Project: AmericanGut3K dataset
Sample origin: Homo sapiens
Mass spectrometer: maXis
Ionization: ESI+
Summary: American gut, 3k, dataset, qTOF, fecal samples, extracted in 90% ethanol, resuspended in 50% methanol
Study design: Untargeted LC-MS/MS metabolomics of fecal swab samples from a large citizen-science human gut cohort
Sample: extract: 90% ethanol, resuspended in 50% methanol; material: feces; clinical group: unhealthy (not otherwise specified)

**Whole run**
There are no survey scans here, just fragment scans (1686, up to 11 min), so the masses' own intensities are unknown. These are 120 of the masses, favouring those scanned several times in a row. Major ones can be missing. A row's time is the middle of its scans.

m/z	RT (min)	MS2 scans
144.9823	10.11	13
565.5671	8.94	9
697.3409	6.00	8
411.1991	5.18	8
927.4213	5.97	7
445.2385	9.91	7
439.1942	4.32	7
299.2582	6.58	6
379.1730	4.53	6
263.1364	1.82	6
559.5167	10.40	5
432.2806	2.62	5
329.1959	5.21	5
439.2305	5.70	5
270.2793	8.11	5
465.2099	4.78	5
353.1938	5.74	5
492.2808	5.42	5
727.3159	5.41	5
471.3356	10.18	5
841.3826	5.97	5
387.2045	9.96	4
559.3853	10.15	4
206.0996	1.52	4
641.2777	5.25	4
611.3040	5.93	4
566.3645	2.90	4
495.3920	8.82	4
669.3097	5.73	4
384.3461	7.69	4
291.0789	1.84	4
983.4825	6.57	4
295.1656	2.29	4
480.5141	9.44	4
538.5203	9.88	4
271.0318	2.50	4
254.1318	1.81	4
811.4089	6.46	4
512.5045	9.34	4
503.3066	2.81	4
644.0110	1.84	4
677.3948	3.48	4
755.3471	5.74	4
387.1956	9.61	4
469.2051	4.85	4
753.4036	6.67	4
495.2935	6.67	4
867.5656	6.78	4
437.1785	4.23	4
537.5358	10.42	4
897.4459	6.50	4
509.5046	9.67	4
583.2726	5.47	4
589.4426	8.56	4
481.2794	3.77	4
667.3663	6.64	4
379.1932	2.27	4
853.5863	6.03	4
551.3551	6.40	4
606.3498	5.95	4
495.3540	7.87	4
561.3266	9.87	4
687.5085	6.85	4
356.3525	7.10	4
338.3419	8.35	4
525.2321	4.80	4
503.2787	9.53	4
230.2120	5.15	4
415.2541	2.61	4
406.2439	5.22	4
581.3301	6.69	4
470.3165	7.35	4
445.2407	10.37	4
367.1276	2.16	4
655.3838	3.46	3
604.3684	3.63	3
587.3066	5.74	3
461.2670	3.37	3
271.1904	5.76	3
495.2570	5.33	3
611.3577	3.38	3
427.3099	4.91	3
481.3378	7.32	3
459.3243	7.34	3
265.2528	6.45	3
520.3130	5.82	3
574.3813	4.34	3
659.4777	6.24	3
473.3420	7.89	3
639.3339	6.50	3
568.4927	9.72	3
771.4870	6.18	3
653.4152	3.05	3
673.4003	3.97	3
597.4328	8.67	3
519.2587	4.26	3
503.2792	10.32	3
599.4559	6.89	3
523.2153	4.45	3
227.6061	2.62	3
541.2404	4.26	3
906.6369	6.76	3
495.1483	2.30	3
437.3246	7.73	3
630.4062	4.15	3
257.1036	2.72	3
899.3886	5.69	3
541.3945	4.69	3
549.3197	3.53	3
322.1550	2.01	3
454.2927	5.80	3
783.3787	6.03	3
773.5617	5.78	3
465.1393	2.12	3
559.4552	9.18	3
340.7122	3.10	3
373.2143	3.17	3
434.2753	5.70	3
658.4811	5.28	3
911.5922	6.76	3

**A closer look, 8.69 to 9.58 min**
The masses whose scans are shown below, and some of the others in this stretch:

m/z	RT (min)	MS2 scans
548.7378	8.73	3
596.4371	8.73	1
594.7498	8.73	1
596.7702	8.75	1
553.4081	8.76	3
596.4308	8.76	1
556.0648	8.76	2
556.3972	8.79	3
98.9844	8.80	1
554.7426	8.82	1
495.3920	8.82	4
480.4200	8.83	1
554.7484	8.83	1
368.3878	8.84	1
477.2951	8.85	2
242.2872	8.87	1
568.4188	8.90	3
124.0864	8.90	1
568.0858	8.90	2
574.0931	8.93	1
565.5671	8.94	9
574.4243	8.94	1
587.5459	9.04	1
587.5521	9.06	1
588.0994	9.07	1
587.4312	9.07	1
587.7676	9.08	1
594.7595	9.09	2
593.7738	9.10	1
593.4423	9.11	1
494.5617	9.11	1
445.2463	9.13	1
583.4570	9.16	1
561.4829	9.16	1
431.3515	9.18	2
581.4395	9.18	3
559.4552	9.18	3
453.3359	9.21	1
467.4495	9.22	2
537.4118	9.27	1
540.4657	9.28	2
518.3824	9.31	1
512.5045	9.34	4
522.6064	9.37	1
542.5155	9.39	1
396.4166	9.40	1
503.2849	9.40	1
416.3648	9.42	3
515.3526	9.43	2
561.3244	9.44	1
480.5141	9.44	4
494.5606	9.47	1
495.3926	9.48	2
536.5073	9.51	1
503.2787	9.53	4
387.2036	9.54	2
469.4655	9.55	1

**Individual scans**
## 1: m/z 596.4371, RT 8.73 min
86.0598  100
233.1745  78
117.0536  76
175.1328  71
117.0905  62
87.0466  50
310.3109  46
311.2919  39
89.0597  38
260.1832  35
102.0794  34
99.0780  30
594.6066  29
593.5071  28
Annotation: Fragments with one fitting formula: 117.0536 C5H9O3+, 89.0597 C4H9O2+, 86.0598 C4H8NO+. Often a marker: 89.0597 (polyethylene glycol unit); isomers are possible.

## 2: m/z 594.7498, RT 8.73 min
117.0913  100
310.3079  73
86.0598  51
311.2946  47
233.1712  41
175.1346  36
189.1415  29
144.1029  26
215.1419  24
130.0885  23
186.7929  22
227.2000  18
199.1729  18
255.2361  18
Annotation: Fragments with one fitting formula: 117.0913 C6H13O2+, 86.0598 C4H8NO+.

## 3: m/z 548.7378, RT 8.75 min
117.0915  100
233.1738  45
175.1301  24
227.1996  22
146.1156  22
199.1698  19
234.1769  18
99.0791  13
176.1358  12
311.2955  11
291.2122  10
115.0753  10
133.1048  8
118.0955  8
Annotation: Fragments with one fitting formula: 117.0915 C6H13O2+, 115.0753 C6H11O2+.

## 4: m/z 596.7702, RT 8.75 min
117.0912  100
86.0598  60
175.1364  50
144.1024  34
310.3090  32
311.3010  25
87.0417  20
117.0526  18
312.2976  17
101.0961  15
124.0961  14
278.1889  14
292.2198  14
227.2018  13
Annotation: Fragments with one fitting formula: 144.1024 C7H14NO2+, 117.0912 C6H13O2+, 86.0598 C4H8NO+.

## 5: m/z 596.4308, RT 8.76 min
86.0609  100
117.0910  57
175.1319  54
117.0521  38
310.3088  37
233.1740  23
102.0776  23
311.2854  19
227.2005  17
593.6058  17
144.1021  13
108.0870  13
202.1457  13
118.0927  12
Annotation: Best ion formula, uncertain: C37H58NO5+.
Peaks:
- 310.3088 = C20H40NO+
- 233.1740 = C12H25O4+
- 227.2005 = C14H27O2+
- 175.1319 = C9H19O3+
- 144.1021 = C7H14NO2+
- 117.0910 = C6H13O2+
- 86.0609 = C4H8NO+

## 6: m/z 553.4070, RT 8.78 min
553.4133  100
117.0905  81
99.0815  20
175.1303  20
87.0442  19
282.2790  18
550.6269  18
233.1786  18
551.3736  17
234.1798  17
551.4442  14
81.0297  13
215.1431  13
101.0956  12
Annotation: Fragments with one fitting formula: 87.0442 C4H7O2+.

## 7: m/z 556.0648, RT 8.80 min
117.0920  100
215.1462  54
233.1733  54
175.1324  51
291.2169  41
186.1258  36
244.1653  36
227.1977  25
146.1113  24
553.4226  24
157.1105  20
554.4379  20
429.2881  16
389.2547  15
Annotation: No annotation.

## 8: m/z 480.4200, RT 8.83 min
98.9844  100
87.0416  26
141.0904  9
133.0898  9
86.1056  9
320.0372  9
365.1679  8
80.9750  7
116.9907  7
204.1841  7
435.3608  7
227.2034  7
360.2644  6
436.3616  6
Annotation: Best ion formula, uncertain: C26H59NO4P+. A better scan would help confirm this.
Peaks:
- 435.3608 = C24H52O4P+ (C2H7N lost)
- 98.9844 = H4O4P+
Ranked candidates for C26H55O4P [M+NH4]+:
- didodecyl ethyl phosphate, CCCCCCCCCCCCOP(=O)(OCC)OCCCCCCCCCCCC (0.23)
- not listed (0.77)

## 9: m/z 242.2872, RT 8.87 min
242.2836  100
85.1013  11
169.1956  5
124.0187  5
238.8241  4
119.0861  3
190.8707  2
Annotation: Not annotated.

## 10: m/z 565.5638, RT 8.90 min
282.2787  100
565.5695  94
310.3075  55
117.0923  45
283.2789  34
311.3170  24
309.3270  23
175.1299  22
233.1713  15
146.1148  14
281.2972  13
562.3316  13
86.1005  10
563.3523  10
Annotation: Best ion formula, uncertain: C36H73N2O2+. A better scan would help confirm this.

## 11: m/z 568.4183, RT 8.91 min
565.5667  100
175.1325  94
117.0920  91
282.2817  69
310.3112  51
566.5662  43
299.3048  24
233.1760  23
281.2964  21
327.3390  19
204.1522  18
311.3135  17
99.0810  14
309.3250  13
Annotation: Best ion formula, uncertain: C32H58NO7+. A better scan would help confirm this.

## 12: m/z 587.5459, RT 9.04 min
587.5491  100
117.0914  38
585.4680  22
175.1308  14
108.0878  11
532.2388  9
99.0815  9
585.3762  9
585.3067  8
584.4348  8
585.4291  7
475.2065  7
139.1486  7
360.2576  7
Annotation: Best ion formula, uncertain: C36H72N2NaO2+. This ion alone may not settle the call.

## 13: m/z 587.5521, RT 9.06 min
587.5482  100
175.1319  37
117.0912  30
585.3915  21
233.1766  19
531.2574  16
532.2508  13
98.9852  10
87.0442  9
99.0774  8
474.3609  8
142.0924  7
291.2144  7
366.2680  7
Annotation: Best ion formula, uncertain: C36H72N2NaO2+. This ion alone may not settle the call.

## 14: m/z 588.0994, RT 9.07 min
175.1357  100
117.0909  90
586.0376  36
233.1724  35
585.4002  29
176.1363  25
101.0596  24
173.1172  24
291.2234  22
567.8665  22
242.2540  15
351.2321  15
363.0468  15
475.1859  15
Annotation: Fragments with one fitting formula: 173.1172 C9H17O3+.

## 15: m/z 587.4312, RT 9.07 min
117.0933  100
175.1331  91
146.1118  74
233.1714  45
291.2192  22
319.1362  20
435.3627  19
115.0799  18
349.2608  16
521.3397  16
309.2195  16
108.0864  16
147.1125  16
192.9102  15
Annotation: Best ion formula, uncertain: C36H59O6+. A better scan would help confirm this.

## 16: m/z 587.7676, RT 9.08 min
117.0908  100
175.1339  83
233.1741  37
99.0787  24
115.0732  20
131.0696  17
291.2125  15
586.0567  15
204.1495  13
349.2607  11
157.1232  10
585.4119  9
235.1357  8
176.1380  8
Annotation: Unknown.

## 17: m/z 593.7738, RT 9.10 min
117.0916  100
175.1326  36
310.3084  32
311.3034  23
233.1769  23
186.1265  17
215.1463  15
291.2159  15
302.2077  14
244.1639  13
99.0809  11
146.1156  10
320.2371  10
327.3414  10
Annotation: Fragments with one fitting formula: 117.0916 C6H13O2+, 99.0809 C6H11O+.

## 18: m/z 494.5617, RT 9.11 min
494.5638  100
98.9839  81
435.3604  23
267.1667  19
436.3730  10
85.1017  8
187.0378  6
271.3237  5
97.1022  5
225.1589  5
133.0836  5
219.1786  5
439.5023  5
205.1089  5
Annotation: Fragments with one fitting formula: 85.1017 C6H13+.

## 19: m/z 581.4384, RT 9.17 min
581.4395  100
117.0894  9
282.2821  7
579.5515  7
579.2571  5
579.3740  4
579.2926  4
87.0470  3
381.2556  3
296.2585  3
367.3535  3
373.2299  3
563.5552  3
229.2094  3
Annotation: Best ion formula, uncertain: C32H62NaO7+. A better scan would help confirm this.

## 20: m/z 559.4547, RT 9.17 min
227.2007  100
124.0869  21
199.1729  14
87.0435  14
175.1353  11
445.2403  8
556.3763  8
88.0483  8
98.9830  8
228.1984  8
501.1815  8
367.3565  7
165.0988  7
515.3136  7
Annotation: Best ion formula, uncertain: C32H63O7+.
Peaks:
- 367.3565 = C24H47O2+
- 227.2007 = C14H27O2+
- 87.0435 = C4H7O2+
Ranked candidates for C32H62O7 [M+H]+:
- CCCCCCCCCCCC(=O)OCCOCCOCCOCCOC(=O)CCCCCCCCCCC (0.15)
- not listed (0.85)

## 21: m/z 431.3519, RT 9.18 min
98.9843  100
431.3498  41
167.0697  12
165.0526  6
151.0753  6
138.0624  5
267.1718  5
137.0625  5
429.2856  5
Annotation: Best ion formula, uncertain: C28H47O3+. A better scan would help confirm this. Much of the strong signal is not assigned to this ion.

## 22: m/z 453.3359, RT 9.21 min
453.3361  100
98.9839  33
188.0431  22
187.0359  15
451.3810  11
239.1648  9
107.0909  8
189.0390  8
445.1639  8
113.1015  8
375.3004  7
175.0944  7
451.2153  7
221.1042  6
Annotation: The ion is C30H45O3+. A better scan would help confirm this.

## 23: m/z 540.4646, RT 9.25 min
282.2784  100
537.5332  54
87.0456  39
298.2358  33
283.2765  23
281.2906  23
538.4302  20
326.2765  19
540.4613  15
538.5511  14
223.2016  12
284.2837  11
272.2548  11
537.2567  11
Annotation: The ion is C32H62NO5+. A better scan would help confirm this. Much of the strong signal is not assigned to this ion.

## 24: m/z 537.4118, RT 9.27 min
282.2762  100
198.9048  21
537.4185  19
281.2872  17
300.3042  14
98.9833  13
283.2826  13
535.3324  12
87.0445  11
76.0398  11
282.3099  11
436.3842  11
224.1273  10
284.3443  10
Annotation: Best ion formula, uncertain: C30H58NaO6+. This ion alone may not settle the call. Much of the strong signal is not assigned to this ion.

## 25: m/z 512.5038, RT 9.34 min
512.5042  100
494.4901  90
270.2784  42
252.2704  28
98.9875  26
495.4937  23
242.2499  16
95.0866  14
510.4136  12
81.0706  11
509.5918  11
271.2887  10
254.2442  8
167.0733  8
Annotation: Ion C32H66NO3+, likely [M+H]+ of C32H65NO3; structure open. Class: Sphingolipids.
Peaks:
- 512.5042 = C32H66NO3+ (precursor)
- 494.4901 = C32H64NO2+ (H2O lost)
- 270.2784 = C17H36NO+
- 81.0706 = C6H9+

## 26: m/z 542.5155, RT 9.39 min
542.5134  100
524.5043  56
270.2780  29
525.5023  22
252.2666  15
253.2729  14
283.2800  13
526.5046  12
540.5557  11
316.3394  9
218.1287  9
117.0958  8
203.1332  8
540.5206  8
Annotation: Best ion formula, uncertain: C33H68NO4+.

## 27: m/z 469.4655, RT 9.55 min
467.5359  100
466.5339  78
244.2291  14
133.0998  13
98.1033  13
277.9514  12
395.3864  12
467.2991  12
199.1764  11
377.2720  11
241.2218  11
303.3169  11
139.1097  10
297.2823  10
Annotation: No confident match or formula.

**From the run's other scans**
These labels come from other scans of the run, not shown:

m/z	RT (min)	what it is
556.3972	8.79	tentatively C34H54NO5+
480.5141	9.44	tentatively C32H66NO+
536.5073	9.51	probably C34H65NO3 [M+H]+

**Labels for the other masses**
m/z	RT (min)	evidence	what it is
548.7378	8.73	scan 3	unknown
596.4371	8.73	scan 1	unknown
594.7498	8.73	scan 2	unknown
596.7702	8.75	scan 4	unknown
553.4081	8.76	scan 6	unknown
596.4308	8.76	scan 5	tentatively C37H58NO5+
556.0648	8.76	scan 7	unknown
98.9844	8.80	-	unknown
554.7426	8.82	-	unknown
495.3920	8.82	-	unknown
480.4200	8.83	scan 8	tentatively C26H59NO4P+
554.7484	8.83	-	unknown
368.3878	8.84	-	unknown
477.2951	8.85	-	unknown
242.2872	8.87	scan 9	unknown
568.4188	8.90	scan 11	tentatively C32H58NO7+
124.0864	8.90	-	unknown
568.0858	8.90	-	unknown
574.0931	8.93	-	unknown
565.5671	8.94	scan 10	tentatively C36H73N2O2+
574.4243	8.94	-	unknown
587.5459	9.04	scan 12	tentatively C36H72N2NaO2+
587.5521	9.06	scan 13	tentatively C36H72N2NaO2+
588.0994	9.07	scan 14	unknown
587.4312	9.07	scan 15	tentatively C36H59O6+
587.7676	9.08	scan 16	unknown
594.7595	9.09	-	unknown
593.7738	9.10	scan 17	unknown
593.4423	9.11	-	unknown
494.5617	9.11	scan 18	unknown
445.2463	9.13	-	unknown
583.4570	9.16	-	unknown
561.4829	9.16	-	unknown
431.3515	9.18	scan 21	tentatively C28H47O3+ (the spectrum may be mixed)
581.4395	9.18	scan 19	tentatively C32H62NaO7+
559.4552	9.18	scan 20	tentatively C32H63O7+
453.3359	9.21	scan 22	probably C30H45O3+
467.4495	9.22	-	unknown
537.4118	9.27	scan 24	tentatively C30H58NaO6+ (the spectrum may be mixed)
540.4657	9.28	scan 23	probably C32H62NO5+ (the spectrum may be mixed)
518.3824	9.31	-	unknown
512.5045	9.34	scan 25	probably C32H65NO3 [M+H]+
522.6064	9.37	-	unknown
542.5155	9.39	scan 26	tentatively C33H68NO4+
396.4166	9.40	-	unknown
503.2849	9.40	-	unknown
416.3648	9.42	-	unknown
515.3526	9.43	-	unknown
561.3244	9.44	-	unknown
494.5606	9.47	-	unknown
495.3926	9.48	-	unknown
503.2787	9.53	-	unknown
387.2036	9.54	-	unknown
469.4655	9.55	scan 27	unknown